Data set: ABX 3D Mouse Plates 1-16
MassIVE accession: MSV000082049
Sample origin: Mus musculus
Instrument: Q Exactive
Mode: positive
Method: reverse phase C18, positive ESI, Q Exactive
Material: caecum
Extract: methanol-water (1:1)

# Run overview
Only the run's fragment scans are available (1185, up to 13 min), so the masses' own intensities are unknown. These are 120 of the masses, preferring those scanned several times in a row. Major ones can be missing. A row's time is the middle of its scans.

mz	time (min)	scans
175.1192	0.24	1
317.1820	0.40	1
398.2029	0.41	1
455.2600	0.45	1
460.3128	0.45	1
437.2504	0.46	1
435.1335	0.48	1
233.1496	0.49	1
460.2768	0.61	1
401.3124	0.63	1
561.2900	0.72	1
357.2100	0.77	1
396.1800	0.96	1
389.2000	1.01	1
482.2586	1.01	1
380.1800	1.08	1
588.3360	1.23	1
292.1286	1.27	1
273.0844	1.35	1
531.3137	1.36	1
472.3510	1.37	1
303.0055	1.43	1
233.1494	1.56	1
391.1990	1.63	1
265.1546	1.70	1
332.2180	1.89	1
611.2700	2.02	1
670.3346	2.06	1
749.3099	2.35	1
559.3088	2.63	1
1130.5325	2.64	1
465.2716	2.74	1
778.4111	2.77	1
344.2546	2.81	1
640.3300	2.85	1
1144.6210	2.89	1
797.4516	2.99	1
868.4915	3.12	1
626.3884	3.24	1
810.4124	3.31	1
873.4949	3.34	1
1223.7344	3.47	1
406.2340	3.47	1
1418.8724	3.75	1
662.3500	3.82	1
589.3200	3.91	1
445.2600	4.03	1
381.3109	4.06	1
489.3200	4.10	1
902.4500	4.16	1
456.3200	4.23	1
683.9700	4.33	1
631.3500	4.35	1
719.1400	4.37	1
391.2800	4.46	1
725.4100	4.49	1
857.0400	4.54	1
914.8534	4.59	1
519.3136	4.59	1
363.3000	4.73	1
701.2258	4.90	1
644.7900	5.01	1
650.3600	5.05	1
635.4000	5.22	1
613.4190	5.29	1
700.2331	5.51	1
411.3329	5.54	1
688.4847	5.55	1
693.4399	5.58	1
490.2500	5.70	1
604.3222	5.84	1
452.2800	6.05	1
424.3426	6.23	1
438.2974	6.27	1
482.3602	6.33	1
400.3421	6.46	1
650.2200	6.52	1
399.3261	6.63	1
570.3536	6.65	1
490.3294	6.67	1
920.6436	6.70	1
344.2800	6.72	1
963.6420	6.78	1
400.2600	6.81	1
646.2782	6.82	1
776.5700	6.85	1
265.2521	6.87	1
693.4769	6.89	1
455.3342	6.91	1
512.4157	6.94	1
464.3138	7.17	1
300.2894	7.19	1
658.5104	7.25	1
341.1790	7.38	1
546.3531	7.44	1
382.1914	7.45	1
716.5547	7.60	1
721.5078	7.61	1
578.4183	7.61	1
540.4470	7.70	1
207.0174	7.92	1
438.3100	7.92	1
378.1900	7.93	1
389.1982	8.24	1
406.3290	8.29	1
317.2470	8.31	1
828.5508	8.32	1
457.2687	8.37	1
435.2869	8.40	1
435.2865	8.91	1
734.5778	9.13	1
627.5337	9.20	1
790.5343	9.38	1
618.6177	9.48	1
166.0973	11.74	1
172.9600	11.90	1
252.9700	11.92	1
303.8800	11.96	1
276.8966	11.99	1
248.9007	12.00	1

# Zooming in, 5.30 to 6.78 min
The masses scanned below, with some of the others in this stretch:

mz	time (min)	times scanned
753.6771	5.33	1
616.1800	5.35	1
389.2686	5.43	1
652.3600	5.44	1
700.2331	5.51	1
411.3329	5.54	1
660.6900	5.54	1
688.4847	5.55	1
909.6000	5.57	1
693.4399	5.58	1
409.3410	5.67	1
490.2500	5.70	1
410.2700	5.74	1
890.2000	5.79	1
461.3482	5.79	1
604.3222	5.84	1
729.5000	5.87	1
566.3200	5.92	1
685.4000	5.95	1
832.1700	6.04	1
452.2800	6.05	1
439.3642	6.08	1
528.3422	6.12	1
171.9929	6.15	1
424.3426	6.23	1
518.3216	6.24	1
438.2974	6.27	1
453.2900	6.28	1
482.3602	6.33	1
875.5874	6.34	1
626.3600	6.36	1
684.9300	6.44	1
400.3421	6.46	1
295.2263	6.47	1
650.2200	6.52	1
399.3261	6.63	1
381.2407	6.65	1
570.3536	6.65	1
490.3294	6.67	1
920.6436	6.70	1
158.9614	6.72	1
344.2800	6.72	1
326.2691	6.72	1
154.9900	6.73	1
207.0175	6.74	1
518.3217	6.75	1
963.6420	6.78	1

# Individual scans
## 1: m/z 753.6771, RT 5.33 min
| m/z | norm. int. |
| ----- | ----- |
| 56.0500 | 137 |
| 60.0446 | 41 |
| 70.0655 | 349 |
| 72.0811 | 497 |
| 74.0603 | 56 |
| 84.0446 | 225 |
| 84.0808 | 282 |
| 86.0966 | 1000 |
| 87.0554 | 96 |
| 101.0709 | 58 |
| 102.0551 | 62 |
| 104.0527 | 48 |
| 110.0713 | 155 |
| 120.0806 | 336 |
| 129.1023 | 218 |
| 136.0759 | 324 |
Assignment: Fragments with one fitting formula: 136.0759 C8H10NO+, 129.1023 C6H13N2O+, 120.0806 C8H10N+, 110.0713 C5H8N3+, 102.0551 C4H8NO2+, 101.0709 C4H9N2O+, 87.0554 C3H7N2O+, 86.0966 C5H12N+, 84.0808 C5H10N+, 84.0446 C4H6NO+, 74.0603 C3H8NO+, 72.0811 C4H10N+, 70.0655 C4H8N+, 56.0500 C3H6N+.

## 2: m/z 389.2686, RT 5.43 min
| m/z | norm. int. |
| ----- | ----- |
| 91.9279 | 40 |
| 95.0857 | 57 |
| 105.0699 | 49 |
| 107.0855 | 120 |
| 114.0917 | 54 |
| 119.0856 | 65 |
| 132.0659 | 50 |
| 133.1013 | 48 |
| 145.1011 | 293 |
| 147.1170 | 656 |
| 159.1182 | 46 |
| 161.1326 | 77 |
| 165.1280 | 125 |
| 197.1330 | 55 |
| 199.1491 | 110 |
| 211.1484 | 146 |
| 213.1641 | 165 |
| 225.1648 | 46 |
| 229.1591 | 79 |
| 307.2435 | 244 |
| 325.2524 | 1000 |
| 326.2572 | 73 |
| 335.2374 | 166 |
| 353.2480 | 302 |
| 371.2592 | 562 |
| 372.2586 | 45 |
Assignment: [M+H]+ of C24H36O4; best candidate, uncertain: 3,12-Diketocholanic acid, CC(CCC(=O)O)C1CCC2C3CCC4CC(=O)CCC4(C)C3CC(=O)C12C. Estimated probability 0.51. Likely class: Steroids and steroid derivatives.
Fragment ions: 95.0857 = C7H11+; 105.0699 = C8H9+; 107.0855 = C8H11+; 119.0856 = C9H11+; 133.1013 = C10H13+; 145.1011 = C11H13+; 147.1170 = C11H15+; 161.1326 = C12H17+; 165.1280 = C11H17O+; 197.1330 = C15H17+ (C9H20O4 lost); 199.1491 = C15H19+ (C9H18O4 lost); 211.1484 = C16H19+ (C8H18O4 lost); 213.1641 = C16H21+ (C8H16O4 lost); 225.1648 = C17H21+ (C7H16O4 lost); 229.1591 = C16H21O+ (C8H16O3 lost); 307.2435 = C23H31+; 325.2524 = C23H33O+ (CH2O2 + H2O lost); 335.2374 = C24H31O+ (3 H2O lost); 353.2480 = C24H33O2+ (2 H2O lost); 371.2592 = C24H35O3+ (H2O lost)
Possible structures for C24H36O4 [M+H]+ (probability): 3,12-Diketocholanic acid, CC(CCC(=O)O)C1CCC2C3CCC4CC(=O)CCC4(C)C3CC(=O)C12C, p=51%; 3,7-Diketocholanic acid, CC(CCC(=O)O)C1CCC2C3C(=O)CC4CC(=O)CCC4(C)C3CCC12C, p=4%; something else, p=45%

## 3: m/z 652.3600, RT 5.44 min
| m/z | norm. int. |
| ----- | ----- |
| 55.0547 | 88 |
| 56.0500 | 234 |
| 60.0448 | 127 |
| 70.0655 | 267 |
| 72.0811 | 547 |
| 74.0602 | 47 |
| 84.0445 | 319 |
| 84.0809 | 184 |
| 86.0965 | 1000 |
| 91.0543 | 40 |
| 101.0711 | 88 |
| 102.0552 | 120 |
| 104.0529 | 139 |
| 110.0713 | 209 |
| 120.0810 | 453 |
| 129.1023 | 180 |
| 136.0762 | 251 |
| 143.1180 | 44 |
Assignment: Fragments with one fitting formula: 136.0762 C8H10NO+, 129.1023 C6H13N2O+, 120.0810 C8H10N+, 110.0713 C5H8N3+, 102.0552 C4H8NO2+, 101.0711 C4H9N2O+, 86.0965 C5H12N+, 84.0809 C5H10N+, 84.0445 C4H6NO+, 72.0811 C4H10N+, 70.0655 C4H8N+, 60.0448 C2H6NO+, 56.0500 C3H6N+, 55.0547 C4H7+.

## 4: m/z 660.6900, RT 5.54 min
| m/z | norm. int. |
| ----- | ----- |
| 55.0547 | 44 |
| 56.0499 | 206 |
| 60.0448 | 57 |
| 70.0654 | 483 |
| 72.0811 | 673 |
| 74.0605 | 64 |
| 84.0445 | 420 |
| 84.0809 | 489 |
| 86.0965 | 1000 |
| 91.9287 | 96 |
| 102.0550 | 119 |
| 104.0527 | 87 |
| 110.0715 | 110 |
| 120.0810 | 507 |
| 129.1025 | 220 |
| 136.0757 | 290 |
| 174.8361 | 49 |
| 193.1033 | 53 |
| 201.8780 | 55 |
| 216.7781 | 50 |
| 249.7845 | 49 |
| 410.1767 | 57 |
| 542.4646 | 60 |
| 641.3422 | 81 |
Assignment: Fragments with one fitting formula: 136.0757 C8H10NO+, 129.1025 C6H13N2O+, 120.0810 C8H10N+, 110.0715 C5H8N3+, 102.0550 C4H8NO2+, 86.0965 C5H12N+, 84.0809 C5H10N+, 84.0445 C4H6NO+, 74.0605 C3H8NO+, 72.0811 C4H10N+, 70.0654 C4H8N+, 60.0448 C2H6NO+, 56.0499 C3H6N+.

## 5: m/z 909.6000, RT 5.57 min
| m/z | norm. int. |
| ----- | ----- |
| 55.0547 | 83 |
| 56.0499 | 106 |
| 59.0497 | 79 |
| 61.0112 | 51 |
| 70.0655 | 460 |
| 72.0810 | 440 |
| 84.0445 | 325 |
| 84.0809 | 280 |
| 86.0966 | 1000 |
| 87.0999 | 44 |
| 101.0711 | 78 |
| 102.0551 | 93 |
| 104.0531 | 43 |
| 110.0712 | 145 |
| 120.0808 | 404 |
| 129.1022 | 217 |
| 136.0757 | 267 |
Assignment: Fragments with one fitting formula: 136.0757 C8H10NO+, 129.1022 C6H13N2O+, 120.0808 C8H10N+, 110.0712 C5H8N3+, 102.0551 C4H8NO2+, 101.0711 C4H9N2O+, 86.0966 C5H12N+, 84.0809 C5H10N+, 84.0445 C4H6NO+, 72.0810 C4H10N+, 70.0655 C4H8N+, 59.0497 C3H7O+, 56.0499 C3H6N+, 55.0547 C4H7+.

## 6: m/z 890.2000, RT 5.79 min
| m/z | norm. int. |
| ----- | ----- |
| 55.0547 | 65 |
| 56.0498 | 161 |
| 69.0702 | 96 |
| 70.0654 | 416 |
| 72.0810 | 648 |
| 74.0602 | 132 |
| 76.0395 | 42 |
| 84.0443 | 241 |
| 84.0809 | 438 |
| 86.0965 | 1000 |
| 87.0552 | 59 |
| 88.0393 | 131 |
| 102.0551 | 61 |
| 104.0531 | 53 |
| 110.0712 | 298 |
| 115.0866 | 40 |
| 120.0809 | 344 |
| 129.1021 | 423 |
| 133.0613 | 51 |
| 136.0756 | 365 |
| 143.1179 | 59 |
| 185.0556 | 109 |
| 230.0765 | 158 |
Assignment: Fragments with one fitting formula: 143.1179 C7H15N2O+, 136.0756 C8H10NO+, 120.0809 C8H10N+, 110.0712 C5H8N3+, 102.0551 C4H8NO2+, 88.0393 C3H6NO2+, 87.0552 C3H7N2O+, 86.0965 C5H12N+, 84.0809 C5H10N+, 84.0443 C4H6NO+, 74.0602 C3H8NO+, 72.0810 C4H10N+, 70.0654 C4H8N+, 69.0702 C5H9+, 56.0498 C3H6N+, 55.0547 C4H7+.

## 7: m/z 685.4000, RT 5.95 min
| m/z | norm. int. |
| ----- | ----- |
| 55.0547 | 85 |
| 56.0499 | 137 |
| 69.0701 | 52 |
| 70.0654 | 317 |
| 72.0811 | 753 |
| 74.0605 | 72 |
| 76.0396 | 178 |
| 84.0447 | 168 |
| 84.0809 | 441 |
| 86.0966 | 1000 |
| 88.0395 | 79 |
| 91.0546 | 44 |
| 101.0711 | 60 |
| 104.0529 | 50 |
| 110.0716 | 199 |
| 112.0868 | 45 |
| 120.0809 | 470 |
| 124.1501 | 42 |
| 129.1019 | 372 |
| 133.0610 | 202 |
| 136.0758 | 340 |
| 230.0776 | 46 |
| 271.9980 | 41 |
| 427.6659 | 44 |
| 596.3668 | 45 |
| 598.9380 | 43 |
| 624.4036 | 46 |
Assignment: Fragments with one fitting formula: 136.0758 C8H10NO+, 120.0809 C8H10N+, 101.0711 C4H9N2O+, 88.0395 C3H6NO2+, 86.0966 C5H12N+, 84.0809 C5H10N+, 84.0447 C4H6NO+, 76.0396 C2H6NO2+, 74.0605 C3H8NO+, 72.0811 C4H10N+, 70.0654 C4H8N+, 69.0701 C5H9+, 56.0499 C3H6N+, 55.0547 C4H7+.

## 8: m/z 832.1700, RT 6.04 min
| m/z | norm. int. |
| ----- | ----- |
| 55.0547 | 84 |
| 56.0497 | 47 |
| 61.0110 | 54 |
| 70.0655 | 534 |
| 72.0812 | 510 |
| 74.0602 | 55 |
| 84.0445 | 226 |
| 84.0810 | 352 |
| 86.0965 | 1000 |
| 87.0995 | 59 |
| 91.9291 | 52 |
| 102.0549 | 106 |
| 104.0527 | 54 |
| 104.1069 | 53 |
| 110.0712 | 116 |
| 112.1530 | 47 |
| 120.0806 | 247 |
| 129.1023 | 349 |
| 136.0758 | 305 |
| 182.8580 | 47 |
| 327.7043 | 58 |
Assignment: Fragments with one fitting formula: 136.0758 C8H10NO+, 129.1023 C6H13N2O+, 120.0806 C8H10N+, 110.0712 C5H8N3+, 104.1069 C5H14NO+, 102.0549 C4H8NO2+, 86.0965 C5H12N+, 84.0810 C5H10N+, 84.0445 C4H6NO+, 74.0602 C3H8NO+, 72.0812 C4H10N+, 70.0655 C4H8N+, 55.0547 C4H7+.

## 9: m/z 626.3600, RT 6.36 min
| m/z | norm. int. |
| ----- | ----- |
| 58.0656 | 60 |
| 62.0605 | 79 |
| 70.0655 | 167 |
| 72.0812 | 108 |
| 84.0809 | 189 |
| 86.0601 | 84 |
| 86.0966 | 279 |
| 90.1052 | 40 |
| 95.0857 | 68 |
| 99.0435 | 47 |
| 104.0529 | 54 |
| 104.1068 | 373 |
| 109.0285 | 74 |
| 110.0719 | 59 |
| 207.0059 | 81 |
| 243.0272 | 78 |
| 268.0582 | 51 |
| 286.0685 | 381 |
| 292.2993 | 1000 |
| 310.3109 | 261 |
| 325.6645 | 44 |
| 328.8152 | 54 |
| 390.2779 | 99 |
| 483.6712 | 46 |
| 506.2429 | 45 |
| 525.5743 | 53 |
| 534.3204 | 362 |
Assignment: Fragments with one fitting formula: 109.0285 C6H5O2+, 104.1068 C5H14NO+, 95.0857 C7H11+, 86.0966 C5H12N+, 86.0601 C4H8NO+, 84.0809 C5H10N+, 72.0812 C4H10N+, 70.0655 C4H8N+, 62.0605 C2H8NO+, 58.0656 C3H8N+.

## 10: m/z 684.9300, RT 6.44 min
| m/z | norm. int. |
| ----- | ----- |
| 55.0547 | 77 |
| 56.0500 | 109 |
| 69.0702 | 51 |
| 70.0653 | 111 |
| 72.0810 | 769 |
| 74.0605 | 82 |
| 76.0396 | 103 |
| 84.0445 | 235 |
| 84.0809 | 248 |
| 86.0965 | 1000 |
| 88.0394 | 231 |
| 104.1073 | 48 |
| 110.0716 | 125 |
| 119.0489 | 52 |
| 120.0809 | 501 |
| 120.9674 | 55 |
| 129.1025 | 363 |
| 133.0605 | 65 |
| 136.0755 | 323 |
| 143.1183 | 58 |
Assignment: Fragments with one fitting formula: 143.1183 C7H15N2O+, 129.1025 C6H13N2O+, 120.0809 C8H10N+, 88.0394 C3H6NO2+, 86.0965 C5H12N+, 84.0809 C5H10N+, 84.0445 C4H6NO+, 76.0396 C2H6NO2+, 74.0605 C3H8NO+, 72.0810 C4H10N+, 70.0653 C4H8N+, 69.0702 C5H9+, 56.0500 C3H6N+, 55.0547 C4H7+.

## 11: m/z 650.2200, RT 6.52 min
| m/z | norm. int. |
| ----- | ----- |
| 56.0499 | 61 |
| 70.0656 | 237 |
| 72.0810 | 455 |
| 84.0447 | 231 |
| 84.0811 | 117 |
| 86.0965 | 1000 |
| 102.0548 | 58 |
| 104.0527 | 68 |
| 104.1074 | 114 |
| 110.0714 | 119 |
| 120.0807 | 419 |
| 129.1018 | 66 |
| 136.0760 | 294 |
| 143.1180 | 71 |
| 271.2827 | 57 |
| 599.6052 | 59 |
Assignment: Candidate ion formulas, none certain: C29H36N3O14+ 0.09. Fragments with one fitting formula: 143.1180 C7H15N2O+, 136.0760 C8H10NO+, 120.0807 C8H10N+, 110.0714 C5H8N3+, 104.1074 C5H14NO+, 102.0548 C4H8NO2+, 86.0965 C5H12N+, 84.0811 C5H10N+, 84.0447 C4H6NO+, 72.0810 C4H10N+, 70.0656 C4H8N+, 56.0499 C3H6N+.

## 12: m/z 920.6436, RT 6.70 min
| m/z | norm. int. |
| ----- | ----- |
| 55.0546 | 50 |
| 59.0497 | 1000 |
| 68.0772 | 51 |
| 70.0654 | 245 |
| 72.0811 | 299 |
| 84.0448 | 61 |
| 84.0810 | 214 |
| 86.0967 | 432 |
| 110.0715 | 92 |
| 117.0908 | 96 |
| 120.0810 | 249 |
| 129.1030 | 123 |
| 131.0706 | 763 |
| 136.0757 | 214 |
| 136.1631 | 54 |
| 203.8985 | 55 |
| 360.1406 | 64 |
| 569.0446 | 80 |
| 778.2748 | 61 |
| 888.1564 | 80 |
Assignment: Tentatively the lipid LPE O-17:1 (C22H46NO6P, [2M+NH4]+). This ion alone may not settle the call. Estimated probability 0.58.
Fragment ions: 55.0546 = C4H7+; 59.0497 = C3H7O+; 70.0654 = C4H8N+; 72.0811 = C4H10N+; 84.0448 = C4H6NO+; 84.0810 = C5H10N+; 86.0967 = C5H12N+; 110.0715 = C5H8N3+; 117.0908 = C6H13O2+; 120.0810 = C8H10N+; 129.1030 = C6H13N2O+; 131.0706 = C6H11O3+; 136.0757 = C8H10NO+

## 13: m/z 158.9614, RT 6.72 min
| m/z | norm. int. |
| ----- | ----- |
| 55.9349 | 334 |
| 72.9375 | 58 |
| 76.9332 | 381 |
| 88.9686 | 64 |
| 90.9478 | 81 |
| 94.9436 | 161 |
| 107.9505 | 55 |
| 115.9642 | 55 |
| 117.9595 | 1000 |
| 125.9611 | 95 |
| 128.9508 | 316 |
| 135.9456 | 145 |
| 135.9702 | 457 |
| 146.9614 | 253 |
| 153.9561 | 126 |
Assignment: Reads as salt cluster ion. Estimated probability 0.80.

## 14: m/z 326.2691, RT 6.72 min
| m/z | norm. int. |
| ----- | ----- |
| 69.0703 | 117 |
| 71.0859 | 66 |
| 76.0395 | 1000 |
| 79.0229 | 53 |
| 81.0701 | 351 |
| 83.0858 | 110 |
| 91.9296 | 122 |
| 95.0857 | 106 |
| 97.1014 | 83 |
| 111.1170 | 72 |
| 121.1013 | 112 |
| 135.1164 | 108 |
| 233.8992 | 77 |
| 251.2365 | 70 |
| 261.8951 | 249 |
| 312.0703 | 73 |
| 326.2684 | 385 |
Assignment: Likely the lipid FA 17:1 amide of glycine (C19H35NO3, [M+H]+). Estimated probability 0.72.
Fragment ions: 69.0703 = C5H9+; 71.0859 = C5H11+; 76.0395 = C2H6NO2+; 81.0701 = C6H9+; 83.0858 = C6H11+; 95.0857 = C7H11+; 97.1014 = C7H13+; 111.1170 = C8H15+; 121.1013 = C9H13+; 135.1164 = C10H15+ (C9H21NO3 lost); 251.2365 = C17H31O+ (C2H5NO2 lost); 326.2684 = C19H36NO3+ precursor

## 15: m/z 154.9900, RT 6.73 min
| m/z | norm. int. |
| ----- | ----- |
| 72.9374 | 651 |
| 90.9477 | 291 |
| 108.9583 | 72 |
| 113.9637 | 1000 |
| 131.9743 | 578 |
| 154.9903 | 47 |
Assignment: Reads as inorganic or metal-containing ion. Estimated probability 0.80.

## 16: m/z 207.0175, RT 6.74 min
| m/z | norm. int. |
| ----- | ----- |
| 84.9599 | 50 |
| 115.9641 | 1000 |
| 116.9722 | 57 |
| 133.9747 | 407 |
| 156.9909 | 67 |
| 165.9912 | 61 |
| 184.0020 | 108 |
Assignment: Reads as inorganic or metal-containing ion. Estimated probability 0.80.

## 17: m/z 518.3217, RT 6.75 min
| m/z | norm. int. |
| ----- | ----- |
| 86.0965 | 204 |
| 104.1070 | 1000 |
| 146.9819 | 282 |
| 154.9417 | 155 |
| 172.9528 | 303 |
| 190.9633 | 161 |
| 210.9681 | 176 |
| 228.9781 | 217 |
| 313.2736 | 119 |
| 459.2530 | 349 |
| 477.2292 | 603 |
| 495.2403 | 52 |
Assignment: Tentatively the lipid LPC 16:0 (C24H50NO7P, [M+Na]+).

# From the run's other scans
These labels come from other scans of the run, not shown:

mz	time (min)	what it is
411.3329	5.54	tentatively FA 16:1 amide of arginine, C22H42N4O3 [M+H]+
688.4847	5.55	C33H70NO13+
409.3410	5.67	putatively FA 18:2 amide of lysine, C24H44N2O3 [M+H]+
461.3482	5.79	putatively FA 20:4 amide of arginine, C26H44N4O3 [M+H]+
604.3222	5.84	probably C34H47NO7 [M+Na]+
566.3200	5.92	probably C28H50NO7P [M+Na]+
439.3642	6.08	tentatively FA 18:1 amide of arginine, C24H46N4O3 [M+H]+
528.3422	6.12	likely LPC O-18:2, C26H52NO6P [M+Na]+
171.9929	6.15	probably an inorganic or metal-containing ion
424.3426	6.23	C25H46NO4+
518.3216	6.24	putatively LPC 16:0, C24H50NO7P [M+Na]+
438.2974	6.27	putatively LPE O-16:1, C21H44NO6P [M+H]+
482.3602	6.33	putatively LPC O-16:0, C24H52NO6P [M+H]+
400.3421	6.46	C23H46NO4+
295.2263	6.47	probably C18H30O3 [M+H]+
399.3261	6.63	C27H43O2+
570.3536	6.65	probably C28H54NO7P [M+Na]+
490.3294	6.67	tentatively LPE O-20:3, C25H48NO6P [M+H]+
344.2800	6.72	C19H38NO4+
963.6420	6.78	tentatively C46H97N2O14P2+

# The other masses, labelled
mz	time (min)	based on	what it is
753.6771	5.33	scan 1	unassigned
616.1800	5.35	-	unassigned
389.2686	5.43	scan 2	tentatively 3,12-Diketocholanic acid, C24H36O4 [M+H]+
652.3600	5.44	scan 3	unassigned
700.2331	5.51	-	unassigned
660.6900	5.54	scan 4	unassigned
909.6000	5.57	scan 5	unassigned
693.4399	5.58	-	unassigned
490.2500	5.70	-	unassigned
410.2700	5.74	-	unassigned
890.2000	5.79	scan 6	unassigned
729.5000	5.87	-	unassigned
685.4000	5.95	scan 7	unassigned
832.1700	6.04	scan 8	unassigned
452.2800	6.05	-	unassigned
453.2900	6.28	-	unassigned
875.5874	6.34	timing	probably [2M+H]+ of the molecule that gives 438.2974 (putatively LPE O-16:1)
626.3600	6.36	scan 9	unassigned
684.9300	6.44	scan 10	unassigned
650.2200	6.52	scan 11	unassigned
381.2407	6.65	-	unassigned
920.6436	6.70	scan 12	tentatively LPE O-17:1, C22H46NO6P [2M+NH4]+
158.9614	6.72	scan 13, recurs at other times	probably a salt cluster ion (perhaps background, or a peak's tail)
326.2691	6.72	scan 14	likely FA 17:1 amide of glycine, C19H35NO3 [M+H]+
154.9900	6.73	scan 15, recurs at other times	probably an inorganic or metal-containing ion (perhaps background, or a peak's tail)
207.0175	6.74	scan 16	probably an inorganic or metal-containing ion
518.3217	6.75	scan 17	tentatively LPC 16:0, C24H50NO7P [M+Na]+

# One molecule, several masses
- At 6.27 min, 2 masses probably come from one molecule, putatively LPE O-16:1 (C21H44NO6P): 438.2974 [M+H]+ and 875.5874 [2M+H]+.